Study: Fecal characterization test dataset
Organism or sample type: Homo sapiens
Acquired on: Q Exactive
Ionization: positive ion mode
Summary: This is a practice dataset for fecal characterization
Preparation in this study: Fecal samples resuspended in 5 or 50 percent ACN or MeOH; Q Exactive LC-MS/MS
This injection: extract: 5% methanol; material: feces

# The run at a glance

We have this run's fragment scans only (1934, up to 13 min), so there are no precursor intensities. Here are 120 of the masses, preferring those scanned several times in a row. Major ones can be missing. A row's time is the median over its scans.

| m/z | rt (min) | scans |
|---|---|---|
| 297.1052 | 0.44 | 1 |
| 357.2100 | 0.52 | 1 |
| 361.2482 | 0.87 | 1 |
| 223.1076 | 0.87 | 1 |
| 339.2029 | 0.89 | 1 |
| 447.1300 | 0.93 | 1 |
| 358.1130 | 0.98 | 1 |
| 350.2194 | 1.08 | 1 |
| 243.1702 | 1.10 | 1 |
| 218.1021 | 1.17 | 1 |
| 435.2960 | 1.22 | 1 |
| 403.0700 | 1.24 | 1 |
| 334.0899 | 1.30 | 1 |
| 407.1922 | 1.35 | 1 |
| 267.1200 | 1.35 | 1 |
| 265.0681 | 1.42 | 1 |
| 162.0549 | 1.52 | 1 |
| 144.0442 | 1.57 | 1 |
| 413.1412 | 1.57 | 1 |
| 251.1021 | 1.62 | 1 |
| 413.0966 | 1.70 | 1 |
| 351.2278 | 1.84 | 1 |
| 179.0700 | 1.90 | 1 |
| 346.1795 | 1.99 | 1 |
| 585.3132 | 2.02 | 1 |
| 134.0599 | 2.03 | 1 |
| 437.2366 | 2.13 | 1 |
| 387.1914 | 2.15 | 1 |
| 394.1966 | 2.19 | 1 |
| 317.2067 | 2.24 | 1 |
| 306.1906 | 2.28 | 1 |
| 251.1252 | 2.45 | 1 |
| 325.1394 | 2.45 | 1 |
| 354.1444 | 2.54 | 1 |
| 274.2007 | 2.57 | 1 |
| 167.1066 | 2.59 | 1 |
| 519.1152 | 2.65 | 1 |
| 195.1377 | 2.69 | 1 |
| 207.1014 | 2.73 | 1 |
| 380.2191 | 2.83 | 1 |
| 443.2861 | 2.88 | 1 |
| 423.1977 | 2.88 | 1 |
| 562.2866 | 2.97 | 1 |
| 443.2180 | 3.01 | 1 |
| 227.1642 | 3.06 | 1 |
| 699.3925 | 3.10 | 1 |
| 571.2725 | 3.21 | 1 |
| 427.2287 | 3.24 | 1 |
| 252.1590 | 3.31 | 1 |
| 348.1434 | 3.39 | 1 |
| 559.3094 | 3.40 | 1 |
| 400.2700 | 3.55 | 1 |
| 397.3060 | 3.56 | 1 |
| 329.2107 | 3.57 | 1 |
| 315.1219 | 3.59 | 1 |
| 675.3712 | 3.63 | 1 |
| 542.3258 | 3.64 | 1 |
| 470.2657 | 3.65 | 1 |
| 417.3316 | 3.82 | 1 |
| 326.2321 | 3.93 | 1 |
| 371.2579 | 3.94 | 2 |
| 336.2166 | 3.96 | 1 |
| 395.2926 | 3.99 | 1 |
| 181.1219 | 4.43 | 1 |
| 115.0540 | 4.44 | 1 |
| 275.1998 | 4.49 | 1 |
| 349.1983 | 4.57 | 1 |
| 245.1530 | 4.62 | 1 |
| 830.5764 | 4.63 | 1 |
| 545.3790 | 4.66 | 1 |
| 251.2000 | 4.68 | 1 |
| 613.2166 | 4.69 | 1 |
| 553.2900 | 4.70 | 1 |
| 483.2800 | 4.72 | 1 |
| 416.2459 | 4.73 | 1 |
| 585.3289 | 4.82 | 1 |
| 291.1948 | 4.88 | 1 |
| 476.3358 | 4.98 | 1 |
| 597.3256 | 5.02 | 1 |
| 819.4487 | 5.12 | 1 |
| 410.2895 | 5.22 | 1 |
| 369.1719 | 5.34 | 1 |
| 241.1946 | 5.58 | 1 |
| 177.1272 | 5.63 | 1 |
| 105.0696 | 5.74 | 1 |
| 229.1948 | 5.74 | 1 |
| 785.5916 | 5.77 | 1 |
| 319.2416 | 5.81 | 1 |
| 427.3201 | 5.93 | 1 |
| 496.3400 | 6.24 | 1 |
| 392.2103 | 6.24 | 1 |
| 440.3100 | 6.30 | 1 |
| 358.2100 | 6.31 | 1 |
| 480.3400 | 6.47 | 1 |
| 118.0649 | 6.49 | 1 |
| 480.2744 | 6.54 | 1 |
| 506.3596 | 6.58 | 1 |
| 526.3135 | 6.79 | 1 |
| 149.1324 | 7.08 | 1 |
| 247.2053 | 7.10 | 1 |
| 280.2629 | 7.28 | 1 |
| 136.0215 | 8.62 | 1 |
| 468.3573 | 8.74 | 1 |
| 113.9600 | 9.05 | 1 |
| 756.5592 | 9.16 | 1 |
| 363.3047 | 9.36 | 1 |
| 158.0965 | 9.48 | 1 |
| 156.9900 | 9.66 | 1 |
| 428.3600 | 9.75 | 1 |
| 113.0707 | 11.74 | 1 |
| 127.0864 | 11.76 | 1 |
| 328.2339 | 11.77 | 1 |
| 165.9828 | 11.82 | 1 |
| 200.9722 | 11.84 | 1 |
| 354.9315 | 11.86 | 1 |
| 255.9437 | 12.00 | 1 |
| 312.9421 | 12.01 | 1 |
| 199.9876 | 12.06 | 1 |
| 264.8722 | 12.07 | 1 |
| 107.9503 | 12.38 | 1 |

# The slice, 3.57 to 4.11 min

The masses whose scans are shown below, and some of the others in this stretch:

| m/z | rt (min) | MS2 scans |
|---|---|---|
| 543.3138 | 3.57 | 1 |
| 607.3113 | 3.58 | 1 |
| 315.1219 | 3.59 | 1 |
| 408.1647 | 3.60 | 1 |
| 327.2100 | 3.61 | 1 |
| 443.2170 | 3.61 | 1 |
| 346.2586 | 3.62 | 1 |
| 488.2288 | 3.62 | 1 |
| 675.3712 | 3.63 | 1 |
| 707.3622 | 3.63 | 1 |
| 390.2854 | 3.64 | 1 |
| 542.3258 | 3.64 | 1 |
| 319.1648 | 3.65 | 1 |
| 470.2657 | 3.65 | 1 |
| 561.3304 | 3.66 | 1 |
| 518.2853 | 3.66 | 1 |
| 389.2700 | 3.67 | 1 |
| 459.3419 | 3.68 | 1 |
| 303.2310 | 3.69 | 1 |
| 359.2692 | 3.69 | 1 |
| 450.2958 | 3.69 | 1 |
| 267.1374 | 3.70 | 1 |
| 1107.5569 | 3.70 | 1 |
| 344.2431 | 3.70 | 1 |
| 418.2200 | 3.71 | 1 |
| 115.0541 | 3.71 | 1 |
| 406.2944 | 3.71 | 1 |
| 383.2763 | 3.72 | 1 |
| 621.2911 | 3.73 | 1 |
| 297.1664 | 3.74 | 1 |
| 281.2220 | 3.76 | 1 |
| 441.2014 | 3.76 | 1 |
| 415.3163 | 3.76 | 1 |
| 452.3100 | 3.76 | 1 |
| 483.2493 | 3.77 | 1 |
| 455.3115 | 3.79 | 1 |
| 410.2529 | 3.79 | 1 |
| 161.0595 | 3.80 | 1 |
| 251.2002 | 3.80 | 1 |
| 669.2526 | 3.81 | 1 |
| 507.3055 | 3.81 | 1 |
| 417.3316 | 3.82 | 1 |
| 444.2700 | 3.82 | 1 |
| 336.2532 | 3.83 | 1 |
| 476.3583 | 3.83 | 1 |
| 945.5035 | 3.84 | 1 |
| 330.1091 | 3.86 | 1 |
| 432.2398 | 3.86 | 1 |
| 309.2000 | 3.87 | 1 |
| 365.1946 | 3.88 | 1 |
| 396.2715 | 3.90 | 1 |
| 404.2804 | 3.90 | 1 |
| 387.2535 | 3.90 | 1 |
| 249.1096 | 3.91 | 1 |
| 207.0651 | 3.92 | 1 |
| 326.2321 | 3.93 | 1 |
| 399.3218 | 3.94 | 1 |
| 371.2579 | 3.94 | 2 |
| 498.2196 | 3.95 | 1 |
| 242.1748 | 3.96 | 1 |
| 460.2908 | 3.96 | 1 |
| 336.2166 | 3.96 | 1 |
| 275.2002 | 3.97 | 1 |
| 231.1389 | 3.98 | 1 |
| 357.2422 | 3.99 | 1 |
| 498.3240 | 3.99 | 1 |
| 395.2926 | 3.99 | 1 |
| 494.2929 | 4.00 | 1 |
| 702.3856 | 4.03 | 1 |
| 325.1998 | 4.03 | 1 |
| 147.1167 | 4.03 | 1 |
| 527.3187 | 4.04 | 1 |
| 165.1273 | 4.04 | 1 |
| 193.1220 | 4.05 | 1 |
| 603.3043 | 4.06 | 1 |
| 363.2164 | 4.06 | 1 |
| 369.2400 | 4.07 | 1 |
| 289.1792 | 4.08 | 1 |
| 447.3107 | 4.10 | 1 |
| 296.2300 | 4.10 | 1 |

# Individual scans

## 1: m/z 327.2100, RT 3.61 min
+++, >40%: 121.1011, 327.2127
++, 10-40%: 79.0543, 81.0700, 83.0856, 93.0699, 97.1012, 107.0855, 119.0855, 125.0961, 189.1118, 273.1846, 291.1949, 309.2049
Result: Candidate ion formulas, none certain: C17H31N2O2S+, score 0.22. Low-mass fragments fit 125.0961 C8H13O+, 121.1011 C9H13+, 119.0855 C9H11+, 107.0855 C8H11+, 97.1012 C7H13+, 93.0699 C7H9+, 83.0856 C6H11+, 81.0700 C6H9+, 79.0543 C6H7+.

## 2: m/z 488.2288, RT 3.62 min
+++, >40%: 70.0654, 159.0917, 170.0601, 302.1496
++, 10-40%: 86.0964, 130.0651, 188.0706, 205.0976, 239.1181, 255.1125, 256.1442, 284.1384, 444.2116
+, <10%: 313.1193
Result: Likely NC(Cc1c[nH]c2ccccc12)C(=O)N1CCCC1C(=O)NC(Cc1c[nH]c2ccccc12)C(=O)O or a close isomer (C27H29N5O4, [M+H]+).
Peaks:
m/z 70.0654 C4H8N+
m/z 86.0964 C5H12N+
m/z 130.0651 C9H8N+
m/z 159.0917 C10H11N2+
m/z 170.0601 C11H8NO+
m/z 188.0706 C11H10NO2+
m/z 205.0976 C11H13N2O2+
m/z 239.1181 C15H15N2O+
m/z 255.1125 C15H15N2O2+
m/z 256.1442 C15H18N3O+
m/z 284.1384 C16H18N3O2+
m/z 302.1496 C16H20N3O3+
m/z 313.1193 C17H17N2O4+

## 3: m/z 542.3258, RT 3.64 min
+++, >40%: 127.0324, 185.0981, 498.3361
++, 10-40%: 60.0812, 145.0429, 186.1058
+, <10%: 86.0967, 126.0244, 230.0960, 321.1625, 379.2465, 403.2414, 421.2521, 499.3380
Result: Precursor loses CO2 to 498.3361. Low-mass fragments fit 60.0812 C3H10N+.

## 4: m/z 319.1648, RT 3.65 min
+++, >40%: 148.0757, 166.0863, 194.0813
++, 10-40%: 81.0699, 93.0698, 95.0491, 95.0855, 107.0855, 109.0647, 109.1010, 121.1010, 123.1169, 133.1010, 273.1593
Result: The ion is C17H23N2O4+. This scan alone may not settle the call.
Peaks:
m/z 81.0699 C6H9+
m/z 93.0698 C7H9+
m/z 95.0491 C6H7O+
m/z 95.0855 C7H11+
m/z 107.0855 C8H11+
m/z 109.0647 C7H9O+
m/z 109.1010 C8H13+
m/z 121.1010 C9H13+
m/z 123.1169 C9H15+
m/z 133.1010 C10H13+
m/z 148.0757 C9H10NO+
m/z 166.0863 C9H12NO2+
m/z 194.0813 C10H12NO3+
m/z 273.1593 C16H21N2O2+ loss of CH2O2

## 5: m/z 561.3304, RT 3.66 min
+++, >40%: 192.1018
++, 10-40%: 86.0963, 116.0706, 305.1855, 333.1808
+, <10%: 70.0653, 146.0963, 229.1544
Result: Best ion formula, uncertain: C29H45N4O7+.
Peaks:
m/z 70.0653 C4H8N+
m/z 86.0963 C5H12N+
m/z 116.0706 C5H10NO2+
m/z 146.0963 C10H12N+
m/z 192.1018 C11H14NO2+
m/z 229.1544 C11H21N2O3+
m/z 305.1855 C17H25N2O3+
m/z 333.1808 C18H25N2O4+

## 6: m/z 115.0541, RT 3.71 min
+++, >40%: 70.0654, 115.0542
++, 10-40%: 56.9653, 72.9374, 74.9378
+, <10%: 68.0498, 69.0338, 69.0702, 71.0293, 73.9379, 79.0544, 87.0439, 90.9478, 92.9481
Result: Not annotated.

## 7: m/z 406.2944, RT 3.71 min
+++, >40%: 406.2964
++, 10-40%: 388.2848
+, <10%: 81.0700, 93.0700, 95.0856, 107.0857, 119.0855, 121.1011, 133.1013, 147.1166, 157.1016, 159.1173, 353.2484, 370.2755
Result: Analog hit: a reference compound | COC(=O)CCC(C)C1CCC2C3CC(=O)C4CC(O)CCC4(C)C3CCC12C | [M+H]+ | delta +0.9952 | +N -CH. 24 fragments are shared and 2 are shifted. That gives C24H39NO4 ([M+H]+). The link is tentative.
Peaks:
m/z 81.0700 C6H9+
m/z 93.0700 C7H9+
m/z 95.0856 C7H11+
m/z 107.0857 C8H11+
m/z 119.0855 C9H11+
m/z 121.1011 C9H13+
m/z 133.1013 C10H13+
m/z 147.1166 C11H15+
m/z 157.1016 C12H13+
m/z 159.1173 C12H15+
m/z 388.2848 C24H38NO3+ loss of H2O
m/z 406.2964 C24H40NO4+ (precursor)

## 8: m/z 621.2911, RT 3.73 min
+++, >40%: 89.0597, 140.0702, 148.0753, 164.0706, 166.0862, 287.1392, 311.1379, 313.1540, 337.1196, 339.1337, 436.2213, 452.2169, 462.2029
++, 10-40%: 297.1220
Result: C33H41N4O8+; most likely C33H40N4O8 as [M+H]+. No structure assigned. Class: Tetrapyrroles and derivatives.
Peaks:
m/z 140.0702 C7H10NO2+
m/z 148.0753 C9H10NO+
m/z 164.0706 C9H10NO2+
m/z 166.0862 C9H12NO2+
m/z 287.1392 C16H19N2O3+
m/z 311.1379 C18H19N2O3+
m/z 313.1540 C18H21N2O3+
m/z 337.1196 C22H15N3O+•
m/z 339.1337 C19H19N2O4+
m/z 436.2213 C25H30N3O4+
m/z 452.2169 C25H30N3O5+
m/z 462.2029 C26H28N3O5+

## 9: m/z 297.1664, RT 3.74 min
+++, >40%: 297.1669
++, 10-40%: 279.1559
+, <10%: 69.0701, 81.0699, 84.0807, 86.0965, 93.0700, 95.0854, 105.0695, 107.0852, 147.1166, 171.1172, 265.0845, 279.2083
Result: Precursor loses H2O to 279.1559. Low-mass fragments fit 171.1172 C13H15+, 147.1166 C11H15+, 107.0852 C8H11+, 105.0695 C8H9+, 95.0854 C7H11+, 93.0700 C7H9+, 86.0965 C5H12N+, 84.0807 C5H10N+, 81.0699 C6H9+, 69.0701 C5H9+.

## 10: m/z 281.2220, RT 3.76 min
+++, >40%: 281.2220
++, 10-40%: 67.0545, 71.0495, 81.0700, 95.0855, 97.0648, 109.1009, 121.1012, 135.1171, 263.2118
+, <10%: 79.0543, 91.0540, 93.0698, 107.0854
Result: The ion is C16H29N2O2+.
Peaks:
m/z 67.0545 C5H7+
m/z 71.0495 C4H7O+
m/z 79.0543 C6H7+
m/z 81.0700 C6H9+
m/z 91.0540 C7H7+
m/z 93.0698 C7H9+
m/z 95.0855 C7H11+
m/z 97.0648 C6H9O+
m/z 107.0854 C8H11+
m/z 109.1009 C8H13+
m/z 121.1012 C9H13+
m/z 135.1171 C10H15+
m/z 263.2118 C16H27N2O+ loss of H2O
m/z 281.2220 C16H29N2O2+ (precursor)

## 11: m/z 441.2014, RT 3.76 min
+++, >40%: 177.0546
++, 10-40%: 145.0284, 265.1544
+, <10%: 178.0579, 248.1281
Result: [M+H]+ of Diferuloyl putrescine (C24H28N2O6); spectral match. COc1cc(C=CC(=O)NCCCCNC(=O)C=Cc2ccc(O)c(OC)c2)ccc1O No standard was run, so an isomer is possible.
Peaks:
m/z 145.0284 C9H5O2+
m/z 177.0546 C10H9O3+ feruloyl acylium
m/z 248.1281 C14H18NO3+ (piece *CCCCNC(=O)C=Cc1ccc(O)c(OC)c1)
m/z 265.1544 C14H21N2O3+ (piece *NCCCCNC(=O)C=Cc1ccc(O)c(OC)c1)

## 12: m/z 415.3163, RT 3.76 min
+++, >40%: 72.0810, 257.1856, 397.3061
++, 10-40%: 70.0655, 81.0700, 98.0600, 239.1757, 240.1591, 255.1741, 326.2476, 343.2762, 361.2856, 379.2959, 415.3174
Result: C22H43N2O5+; most likely C22H42N2O5 as [M+H]+. No structure assigned.
Peaks:
m/z 70.0655 C4H8N+
m/z 72.0810 C4H10N+
m/z 81.0700 C6H9+
m/z 98.0600 C5H8NO+
m/z 239.1757 C13H23N2O2+
m/z 240.1591 C13H22NO3+
m/z 257.1856 C13H25N2O3+
m/z 326.2476 C22H32NO+
m/z 361.2856 C22H37N2O2+ loss of 3 H2O
m/z 379.2959 C22H39N2O3+ loss of 2 H2O
m/z 397.3061 C22H41N2O4+ loss of H2O
m/z 415.3174 C22H43N2O5+ (precursor)

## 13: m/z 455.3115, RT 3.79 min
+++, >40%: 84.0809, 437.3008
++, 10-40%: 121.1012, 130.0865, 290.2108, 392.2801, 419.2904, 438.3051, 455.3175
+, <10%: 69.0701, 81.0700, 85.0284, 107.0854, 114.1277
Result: C24H43N2O6+; most likely C24H42N2O6 as [M+H]+. No structure assigned.
Peaks:
m/z 69.0701 C5H9+
m/z 81.0700 C6H9+
m/z 84.0809 C5H10N+
m/z 85.0284 C4H5O2+
m/z 107.0854 C8H11+
m/z 114.1277 C7H16N+
m/z 121.1012 C9H13+
m/z 130.0865 C6H12NO2+
m/z 290.2108 C18H28NO2+
m/z 392.2801 C23H38NO4+ loss of CH5NO2
m/z 419.2904 C24H39N2O4+ loss of 2 H2O
m/z 437.3008 C24H41N2O5+ loss of H2O

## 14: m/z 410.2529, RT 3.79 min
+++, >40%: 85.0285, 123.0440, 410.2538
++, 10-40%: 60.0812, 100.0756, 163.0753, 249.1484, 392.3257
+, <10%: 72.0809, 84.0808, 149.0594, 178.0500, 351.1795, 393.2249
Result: CAR 15:4;O2, C22H35NO6, [M+H]+; acylcarnitine by its class-specific fragments. Only the carbons, unsaturation and extra oxygens of the chain are known.
Peaks:
m/z 60.0812 C3H10N+
m/z 72.0809 C4H10N+
m/z 84.0808 C5H10N+
m/z 85.0285 C4H5O2+
m/z 100.0756 C5H10NO+
m/z 123.0440 C7H7O2+
m/z 149.0594 C9H9O2+
m/z 163.0753 C10H11O2+
m/z 178.0500 C9H8NO3+
m/z 249.1484 C15H21O3+
m/z 351.1795 C19H27O6+ loss of C3H9N
m/z 410.2538 C22H36NO6+ (precursor)

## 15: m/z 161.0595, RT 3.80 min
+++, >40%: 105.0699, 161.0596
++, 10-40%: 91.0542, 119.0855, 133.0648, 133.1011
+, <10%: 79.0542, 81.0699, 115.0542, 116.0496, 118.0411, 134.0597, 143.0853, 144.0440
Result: The ion is C10H9O2+.
Ranked candidates:
2-Methoxycinnamic acid, COc1ccccc1C=CC(=O)O as [M+H-H2O]+ 0.35
6-Methylcoumarin, Cc1ccc2oc(=O)ccc2c1 as [M+H]+ 0.03
other 0.62
Peaks:
m/z 79.0542 C6H7+ loss of C4H2O2
m/z 91.0542 C7H7+ loss of C3H2O2
m/z 105.0699 C8H9+ loss of C2O2
m/z 115.0542 C9H7+ loss of CH2O2
m/z 118.0411 C8H6O+•
m/z 133.0648 C9H9O+ loss of CO
m/z 161.0596 C10H9O2+ (precursor)

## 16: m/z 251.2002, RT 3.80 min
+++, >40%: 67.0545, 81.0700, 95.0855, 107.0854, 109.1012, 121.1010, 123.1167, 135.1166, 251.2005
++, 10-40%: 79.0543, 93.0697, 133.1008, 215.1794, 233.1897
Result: The ion is C16H27O2+.
Peaks:
m/z 67.0545 C5H7+
m/z 79.0543 C6H7+
m/z 81.0700 C6H9+
m/z 93.0697 C7H9+
m/z 95.0855 C7H11+
m/z 107.0854 C8H11+
m/z 109.1012 C8H13+
m/z 121.1010 C9H13+
m/z 123.1167 C9H15+
m/z 133.1008 C10H13+
m/z 135.1166 C10H15+
m/z 215.1794 C16H23+ loss of 2 H2O
m/z 233.1897 C16H25O+ loss of H2O
m/z 251.2005 C16H27O2+ (precursor)

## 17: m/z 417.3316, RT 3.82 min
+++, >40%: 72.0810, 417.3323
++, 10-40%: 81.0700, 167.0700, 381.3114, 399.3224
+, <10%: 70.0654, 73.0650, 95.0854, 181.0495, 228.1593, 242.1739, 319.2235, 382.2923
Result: The ion is C22H45N2O5+.
Peaks:
m/z 70.0654 C4H8N+
m/z 72.0810 C4H10N+
m/z 73.0650 C4H9O+
m/z 81.0700 C6H9+
m/z 95.0854 C7H11+
m/z 167.0700 C9H11O3+
m/z 181.0495 C9H9O4+
m/z 228.1593 C12H22NO3+
m/z 319.2235 C15H31N2O5+ loss of C7H14
m/z 381.3114 C22H41N2O3+ loss of 2 H2O
m/z 399.3224 C22H43N2O4+ loss of H2O
m/z 417.3323 C22H45N2O5+ (precursor)

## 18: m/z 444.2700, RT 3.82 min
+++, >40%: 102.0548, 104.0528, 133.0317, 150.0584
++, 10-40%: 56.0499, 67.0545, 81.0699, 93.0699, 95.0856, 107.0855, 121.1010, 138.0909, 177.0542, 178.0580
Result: Low-mass fragments fit 138.0909 C8H12NO+, 121.1010 C9H13+, 107.0855 C8H11+, 102.0548 C4H8NO2+, 95.0856 C7H11+, 93.0699 C7H9+, 81.0699 C6H9+, 67.0545 C5H7+, 56.0499 C3H6N+.

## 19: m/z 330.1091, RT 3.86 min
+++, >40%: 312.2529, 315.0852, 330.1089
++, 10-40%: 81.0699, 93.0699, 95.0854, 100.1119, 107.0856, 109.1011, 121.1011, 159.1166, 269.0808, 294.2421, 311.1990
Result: Low-mass fragments fit 159.1166 C12H15+, 121.1011 C9H13+, 109.1011 C8H13+, 107.0856 C8H11+, 100.1119 C6H14N+, 95.0854 C7H11+, 93.0699 C7H9+, 81.0699 C6H9+.

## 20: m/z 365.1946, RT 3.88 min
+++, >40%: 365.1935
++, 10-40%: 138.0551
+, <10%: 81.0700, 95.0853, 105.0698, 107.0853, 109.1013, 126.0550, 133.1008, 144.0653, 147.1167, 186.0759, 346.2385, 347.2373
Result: Low-mass fragments fit 147.1167 C11H15+, 144.0653 C6H10NO3+, 138.0551 C7H8NO2+, 133.1008 C10H13+, 126.0550 C6H8NO2+, 109.1013 C8H13+, 107.0853 C8H11+, 105.0698 C8H9+, 95.0853 C7H11+, 81.0700 C6H9+.

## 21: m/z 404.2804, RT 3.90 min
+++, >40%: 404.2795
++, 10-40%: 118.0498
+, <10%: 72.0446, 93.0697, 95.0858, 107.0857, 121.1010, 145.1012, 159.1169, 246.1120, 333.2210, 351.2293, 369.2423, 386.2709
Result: The ion is C24H38NO4+. This scan alone may not settle the call.
Ranked candidates:
3,12-Dioxo-5beta-chol-14-en-24-oic Acid, CC(CCC(=O)O)C1CC=C2C3CCC4CC(=O)CCC4(C)C3CC(=O)C21C as [M+NH4]+ 0.09
CC(CCC(N)=O)C1CCC2C3C(=O)CC4CC(O)CCC4(C)C3CC(=O)C12C as [M+H]+ (in silico) 0.06
other 0.85
Peaks:
m/z 72.0446 C3H6NO+
m/z 93.0697 C7H9+
m/z 95.0858 C7H11+
m/z 107.0857 C8H11+
m/z 118.0498 C4H8NO3+
m/z 121.1010 C9H13+
m/z 145.1012 C11H13+
m/z 159.1169 C12H15+
m/z 246.1120 C14H16NO3+
m/z 333.2210 C24H29O+
m/z 369.2423 C24H33O3+ loss of H2O + NH3
m/z 404.2795 C24H38NO4+ (precursor)

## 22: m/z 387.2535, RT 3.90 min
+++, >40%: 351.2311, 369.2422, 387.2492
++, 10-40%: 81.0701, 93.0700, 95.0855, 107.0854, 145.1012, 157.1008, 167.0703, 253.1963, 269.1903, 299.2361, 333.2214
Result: Precursor loses H2O to 369.2422, 3 H2O to 333.2214. Low-mass fragments fit 157.1008 C12H13+, 145.1012 C11H13+, 107.0854 C8H11+, 95.0855 C7H11+, 93.0700 C7H9+, 81.0701 C6H9+.

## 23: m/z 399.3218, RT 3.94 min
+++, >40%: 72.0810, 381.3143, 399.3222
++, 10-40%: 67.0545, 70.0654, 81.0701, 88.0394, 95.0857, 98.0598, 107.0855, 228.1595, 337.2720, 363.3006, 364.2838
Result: Best ion formula, uncertain: C22H43N2O4+. This ion alone may not settle the call.
Peaks:
m/z 67.0545 C5H7+
m/z 70.0654 C4H8N+
m/z 72.0810 C4H10N+
m/z 81.0701 C6H9+
m/z 88.0394 C3H6NO2+
m/z 95.0857 C7H11+
m/z 98.0598 C5H8NO+
m/z 107.0855 C8H11+
m/z 228.1595 C12H22NO3+
m/z 363.3006 C22H39N2O2+ loss of 2 H2O
m/z 364.2838 C22H38NO3+ loss of H2O + NH3
m/z 399.3222 C22H43N2O4+ (precursor)

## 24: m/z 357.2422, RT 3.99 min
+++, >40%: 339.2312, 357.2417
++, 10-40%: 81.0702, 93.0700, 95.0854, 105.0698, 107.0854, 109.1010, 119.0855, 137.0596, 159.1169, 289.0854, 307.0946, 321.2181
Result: Precursor loses H2O to 339.2312. Low-mass fragments fit 159.1169 C12H15+, 119.0855 C9H11+, 109.1010 C8H13+, 107.0854 C8H11+, 105.0698 C8H9+, 95.0854 C7H11+, 93.0700 C7H9+, 81.0702 C6H9+.

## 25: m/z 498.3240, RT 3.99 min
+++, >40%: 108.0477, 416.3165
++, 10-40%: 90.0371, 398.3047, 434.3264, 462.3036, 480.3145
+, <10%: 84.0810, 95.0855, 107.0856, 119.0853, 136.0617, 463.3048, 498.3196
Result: C27H48NO5S+; most likely C27H47NO5S as [M+H]+. No structure assigned. Class: Steroids and steroid derivatives.
Ranked candidates for C27H47NO5S [M+H]+:
CC(CCC(=O)NCCS(C)=O)C1CCC2C3C(O)CC4CC(O)CCC4(C)C3CC(O)C12C 0.19
CC(CCC(=O)NCCS(C)=O)C1CCC2C3C(O)C(O)C4CC(O)CCC4(C)C3CCC12C (in silico) 0.11
other 0.70
Peaks:
m/z 84.0810 C5H10N+
m/z 90.0371 C3H8NS+
m/z 95.0855 C7H11+
m/z 107.0856 C8H11+
m/z 108.0477 C3H10NOS+
m/z 119.0853 C9H11+
m/z 398.3047 C26H40NO2+
m/z 416.3165 C26H42NO3+
m/z 434.3264 C26H44NO4+ loss of CH4OS
m/z 462.3036 C27H44NO3S+ loss of 2 H2O
m/z 480.3145 C27H46NO4S+ loss of H2O
m/z 498.3196 C27H48NO5S+ (precursor)

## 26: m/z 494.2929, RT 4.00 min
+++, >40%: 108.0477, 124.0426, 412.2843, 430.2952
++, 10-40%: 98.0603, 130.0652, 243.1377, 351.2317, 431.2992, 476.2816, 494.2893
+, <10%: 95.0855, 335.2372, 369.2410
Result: Best ion formula, uncertain: C27H44NO5S+.
Ranked candidates for C27H43NO5S [M+H]+:
CC(CCC(=O)NCCS(C)=O)C1CCC2C3C(=O)CC4CC(O)CCC4(C)C3CC(=O)C12C (in silico) 0.13
other 0.87
Peaks:
m/z 95.0855 C7H11+
m/z 98.0603 C5H8NO+
m/z 108.0477 C3H10NOS+
m/z 124.0426 C3H10NO2S+
m/z 130.0652 C9H8N+
m/z 243.1377 C16H19O2+
m/z 335.2372 C24H31O+
m/z 351.2317 C24H31O2+
m/z 369.2410 C24H33O3+
m/z 412.2843 C26H38NO3+
m/z 430.2952 C26H40NO4+ loss of CH4OS
m/z 476.2816 C27H42NO4S+ loss of H2O
m/z 494.2893 C27H44NO5S+ (precursor)

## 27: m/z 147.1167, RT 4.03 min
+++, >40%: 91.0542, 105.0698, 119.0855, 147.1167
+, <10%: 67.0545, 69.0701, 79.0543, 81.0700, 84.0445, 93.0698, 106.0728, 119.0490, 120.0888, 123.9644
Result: The ion is C11H15+. May be an in-source fragment.
Peaks:
m/z 67.0545 C5H7+ loss of C6H8
m/z 69.0701 C5H9+ loss of C6H6
m/z 79.0543 C6H7+ loss of C5H8
m/z 81.0700 C6H9+ loss of C5H6
m/z 91.0542 C7H7+ loss of C4H8
m/z 93.0698 C7H9+ loss of C4H6
m/z 105.0698 C8H9+ loss of C3H6
m/z 119.0855 C9H11+ loss of C2H4
m/z 147.1167 C11H15+ (precursor)

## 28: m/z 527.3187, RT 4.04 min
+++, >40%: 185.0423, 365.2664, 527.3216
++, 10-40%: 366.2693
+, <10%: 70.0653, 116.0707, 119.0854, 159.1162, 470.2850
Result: C26H48NaO9+; most likely C26H48O9 as [M+Na]+. No structure assigned.
Peaks:
m/z 185.0423 C6H10NaO5+
m/z 365.2664 C20H38NaO4+
m/z 527.3216 C26H48NaO9+ (precursor)

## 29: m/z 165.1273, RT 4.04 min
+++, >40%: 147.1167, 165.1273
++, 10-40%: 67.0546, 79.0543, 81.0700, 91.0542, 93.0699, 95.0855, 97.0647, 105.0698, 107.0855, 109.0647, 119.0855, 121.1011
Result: The ion is best explained as C11H17O+.
Peaks:
m/z 67.0546 C5H7+ loss of C6H10O
m/z 79.0543 C6H7+ loss of C5H10O
m/z 81.0700 C6H9+ loss of C5H8O
m/z 91.0542 C7H7+ loss of C4H10O
m/z 93.0699 C7H9+ loss of C4H8O
m/z 95.0855 C7H11+ loss of C4H6O
m/z 97.0647 C6H9O+ loss of C5H8
m/z 105.0698 C8H9+ loss of C3H8O
m/z 107.0855 C8H11+ loss of C3H6O
m/z 109.0647 C7H9O+ loss of C4H8
m/z 119.0855 C9H11+ loss of C2H6O
m/z 121.1011 C9H13+ loss of C2H4O
m/z 147.1167 C11H15+ loss of H2O
m/z 165.1273 C11H17O+ (precursor)

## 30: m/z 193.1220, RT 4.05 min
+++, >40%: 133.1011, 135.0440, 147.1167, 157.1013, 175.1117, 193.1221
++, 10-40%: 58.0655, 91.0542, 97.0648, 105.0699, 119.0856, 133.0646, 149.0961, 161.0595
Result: The ion is C12H17O2+.
Peaks:
m/z 91.0542 C7H7+
m/z 97.0648 C6H9O+ loss of C6H8O
m/z 105.0699 C8H9+ loss of C4H8O2
m/z 119.0856 C9H11+ loss of C3H6O2
m/z 133.0646 C9H9O+ loss of C3H8O
m/z 133.1011 C10H13+ loss of C2H4O2
m/z 135.0440 C8H7O2+ loss of C4H10
m/z 147.1167 C11H15+ loss of CH2O2
m/z 149.0961 C10H13O+ loss of C2H4O
m/z 157.1013 C12H13+ loss of 2 H2O
m/z 175.1117 C12H15O+ loss of H2O
m/z 193.1221 C12H17O2+ (precursor)

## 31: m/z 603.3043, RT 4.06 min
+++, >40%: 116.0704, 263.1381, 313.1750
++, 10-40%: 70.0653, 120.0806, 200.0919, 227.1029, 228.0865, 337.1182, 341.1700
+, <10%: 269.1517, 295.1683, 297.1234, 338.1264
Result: C30H43N4O9+; most likely C30H42N4O9 as [M+H]+. No structure assigned.
Peaks:
m/z 70.0653 C4H8N+
m/z 116.0704 C5H10NO2+
m/z 120.0806 C8H10N+
m/z 200.0919 C9H14NO4+
m/z 227.1029 C10H15N2O4+
m/z 228.0865 C10H14NO5+
m/z 263.1381 C14H19N2O3+
m/z 295.1683 C20H23O2+
m/z 297.1234 C17H17N2O3+
m/z 313.1750 C15H25N2O5+
m/z 337.1182 C19H17N2O4+
m/z 341.1700 C16H25N2O6+

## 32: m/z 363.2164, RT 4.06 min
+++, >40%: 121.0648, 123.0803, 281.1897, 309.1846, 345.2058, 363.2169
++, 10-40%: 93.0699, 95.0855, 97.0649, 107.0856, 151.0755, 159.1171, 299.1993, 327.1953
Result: C21H31O5+; most likely C21H30O5 as [M+H]+. No structure assigned. Class: Steroids and steroid derivatives.
Ranked candidates for C21H30O5 [M+H]+:
Hydrocortisone, CC12CCC(=O)C=C1CCC1C2C(O)CC2(C)C1CCC2(O)C(=O)CO 0.13
6-Hydroxycorticosterone, CC12CCC(=O)C=C1C(O)CC1C2C(O)CC2(C)C(C(=O)CO)CCC12 0.07
CC12CCC(=O)C=C1CCC1C2C(O)CC2(C=O)C(C(O)CO)CCC12 0.06
CC12CCC(=O)C=C1CCC1C2C(O)CC2(C)C(C(=O)C(O)O)CCC12 0.05
other 0.69
Peaks:
m/z 93.0699 C7H9+
m/z 95.0855 C7H11+
m/z 97.0649 C6H9O+
m/z 107.0856 C8H11+
m/z 121.0648 C8H9O+
m/z 123.0803 C8H11O+
m/z 151.0755 C9H11O2+
m/z 159.1171 C12H15+
m/z 281.1897 C20H25O+
m/z 299.1993 C20H27O2+ loss of CH2O2 + H2O
m/z 309.1846 C21H25O2+ loss of 3 H2O
m/z 327.1953 C21H27O3+ loss of 2 H2O
m/z 345.2058 C21H29O4+ loss of H2O
m/z 363.2169 C21H31O5+ (precursor)

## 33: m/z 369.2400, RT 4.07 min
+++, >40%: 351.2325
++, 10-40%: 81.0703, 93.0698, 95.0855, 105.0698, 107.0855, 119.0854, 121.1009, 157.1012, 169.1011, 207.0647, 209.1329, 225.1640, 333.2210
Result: Best ion formula, uncertain: C22H34NaO3+. This scan alone may not settle the call.
Peaks:
m/z 81.0703 C6H9+
m/z 93.0698 C7H9+
m/z 95.0855 C7H11+
m/z 105.0698 C8H9+
m/z 107.0855 C8H11+
m/z 119.0854 C9H11+
m/z 121.1009 C9H13+
m/z 157.1012 C12H13+
m/z 169.1011 C13H13+
m/z 225.1640 C17H21+

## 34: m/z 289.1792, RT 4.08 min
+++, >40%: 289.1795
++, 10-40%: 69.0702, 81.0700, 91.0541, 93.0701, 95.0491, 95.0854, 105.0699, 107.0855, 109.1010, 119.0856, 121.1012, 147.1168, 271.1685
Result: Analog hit: FA 18:4;O | [M+H-H2O]+ | delta +13.9793 | +O -H2. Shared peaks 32, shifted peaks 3. That gives C18H25O3+. Suggests CH2 oxidized to a carbonyl. Treat the relationship as a lead only.
Peaks:
m/z 69.0702 C5H9+
m/z 81.0700 C6H9+
m/z 91.0541 C7H7+
m/z 93.0701 C7H9+
m/z 95.0491 C6H7O+
m/z 95.0854 C7H11+
m/z 105.0699 C8H9+
m/z 107.0855 C8H11+
m/z 109.1010 C8H13+
m/z 119.0856 C9H11+
m/z 121.1012 C9H13+
m/z 147.1168 C11H15+
m/z 271.1685 C18H23O2+ loss of H2O
m/z 289.1795 C18H25O3+ (precursor)

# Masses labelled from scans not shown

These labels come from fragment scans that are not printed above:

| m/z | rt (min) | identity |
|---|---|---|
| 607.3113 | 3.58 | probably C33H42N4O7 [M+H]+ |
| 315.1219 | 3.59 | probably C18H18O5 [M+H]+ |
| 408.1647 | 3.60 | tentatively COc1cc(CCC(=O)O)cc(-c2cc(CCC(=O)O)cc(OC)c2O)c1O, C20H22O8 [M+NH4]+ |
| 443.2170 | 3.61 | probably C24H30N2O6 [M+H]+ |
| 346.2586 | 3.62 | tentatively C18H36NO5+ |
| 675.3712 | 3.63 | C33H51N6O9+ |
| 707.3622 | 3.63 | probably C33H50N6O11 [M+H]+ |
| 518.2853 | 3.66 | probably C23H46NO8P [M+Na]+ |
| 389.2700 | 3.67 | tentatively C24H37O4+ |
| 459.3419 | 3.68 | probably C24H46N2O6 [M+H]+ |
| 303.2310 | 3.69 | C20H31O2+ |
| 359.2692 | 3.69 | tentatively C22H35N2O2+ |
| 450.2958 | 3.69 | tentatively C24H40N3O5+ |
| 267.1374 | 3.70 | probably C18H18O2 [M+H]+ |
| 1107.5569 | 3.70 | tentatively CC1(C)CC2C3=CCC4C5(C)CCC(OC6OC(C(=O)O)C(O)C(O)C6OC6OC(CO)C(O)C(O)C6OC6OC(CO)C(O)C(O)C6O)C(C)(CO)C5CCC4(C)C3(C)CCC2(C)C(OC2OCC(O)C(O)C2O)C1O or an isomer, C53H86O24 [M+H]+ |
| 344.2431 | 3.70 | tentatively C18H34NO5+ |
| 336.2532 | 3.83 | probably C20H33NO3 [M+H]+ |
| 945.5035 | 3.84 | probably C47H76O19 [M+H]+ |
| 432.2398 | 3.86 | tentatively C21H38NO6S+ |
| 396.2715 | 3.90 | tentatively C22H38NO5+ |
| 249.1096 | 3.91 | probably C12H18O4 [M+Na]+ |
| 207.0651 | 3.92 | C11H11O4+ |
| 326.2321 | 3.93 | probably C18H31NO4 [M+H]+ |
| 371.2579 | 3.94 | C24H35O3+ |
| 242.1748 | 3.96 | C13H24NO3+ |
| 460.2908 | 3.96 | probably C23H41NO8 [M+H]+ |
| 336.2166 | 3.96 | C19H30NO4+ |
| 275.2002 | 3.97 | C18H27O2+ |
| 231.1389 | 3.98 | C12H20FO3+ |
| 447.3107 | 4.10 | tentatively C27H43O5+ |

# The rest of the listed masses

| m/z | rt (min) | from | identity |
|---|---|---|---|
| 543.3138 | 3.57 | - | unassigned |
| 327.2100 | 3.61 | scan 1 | unassigned |
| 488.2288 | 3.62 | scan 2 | likely NC(Cc1c[nH]c2ccccc12)C(=O)N1CCCC1C(=O)NC(Cc1c[nH]c2ccccc12)C(=O)O or an isomer, C27H29N5O4 [M+H]+ |
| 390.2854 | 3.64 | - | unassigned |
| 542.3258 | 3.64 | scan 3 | unassigned |
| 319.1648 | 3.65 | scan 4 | probably C17H23N2O4+ |
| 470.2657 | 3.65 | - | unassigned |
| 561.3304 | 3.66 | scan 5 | tentatively C29H45N4O7+ |
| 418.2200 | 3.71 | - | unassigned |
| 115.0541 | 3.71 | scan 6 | unassigned |
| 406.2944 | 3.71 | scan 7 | probably C24H39NO4 [M+H]+ |
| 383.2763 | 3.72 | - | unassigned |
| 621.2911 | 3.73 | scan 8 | probably C33H40N4O8 [M+H]+ |
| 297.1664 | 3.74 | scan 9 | unassigned |
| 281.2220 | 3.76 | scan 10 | C16H29N2O2+ |
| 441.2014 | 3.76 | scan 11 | putatively Diferuloyl putrescine, C24H28N2O6 [M+H]+ |
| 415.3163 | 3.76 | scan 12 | probably C22H42N2O5 [M+H]+ |
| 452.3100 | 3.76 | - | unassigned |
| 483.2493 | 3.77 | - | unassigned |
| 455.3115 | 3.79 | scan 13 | probably C24H42N2O6 [M+H]+ |
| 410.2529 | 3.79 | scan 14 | CAR 15:4;O2, C22H35NO6 [M+H]+ |
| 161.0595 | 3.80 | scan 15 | C10H9O2+ |
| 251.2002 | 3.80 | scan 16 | C16H27O2+ |
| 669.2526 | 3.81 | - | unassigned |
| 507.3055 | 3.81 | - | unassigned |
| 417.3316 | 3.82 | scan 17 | C22H45N2O5+ |
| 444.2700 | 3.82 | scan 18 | unassigned |
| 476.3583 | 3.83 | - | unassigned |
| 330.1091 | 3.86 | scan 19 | unassigned |
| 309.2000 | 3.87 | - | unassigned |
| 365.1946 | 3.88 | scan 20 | unassigned |
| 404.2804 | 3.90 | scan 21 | probably C24H38NO4+ |
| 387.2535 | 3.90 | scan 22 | unassigned |
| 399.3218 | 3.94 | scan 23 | tentatively C22H43N2O4+ |
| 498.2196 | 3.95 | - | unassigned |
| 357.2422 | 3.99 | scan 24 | unassigned |
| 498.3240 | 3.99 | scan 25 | probably C27H47NO5S [M+H]+ |
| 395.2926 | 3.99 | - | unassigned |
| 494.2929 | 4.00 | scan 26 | tentatively C27H44NO5S+ |
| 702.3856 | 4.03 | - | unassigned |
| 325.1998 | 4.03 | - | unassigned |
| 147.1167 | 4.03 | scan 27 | C11H15+ |
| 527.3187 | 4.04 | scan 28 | probably C26H48O9 [M+Na]+ |
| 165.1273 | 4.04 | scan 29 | C11H17O+ |
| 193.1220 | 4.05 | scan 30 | C12H17O2+ |
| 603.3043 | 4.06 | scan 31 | probably C30H42N4O9 [M+H]+ |
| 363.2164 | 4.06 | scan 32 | probably C21H30O5 [M+H]+ |
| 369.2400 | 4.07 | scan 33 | tentatively C22H34NaO3+ |
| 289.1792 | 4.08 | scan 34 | C18H25O3+ |
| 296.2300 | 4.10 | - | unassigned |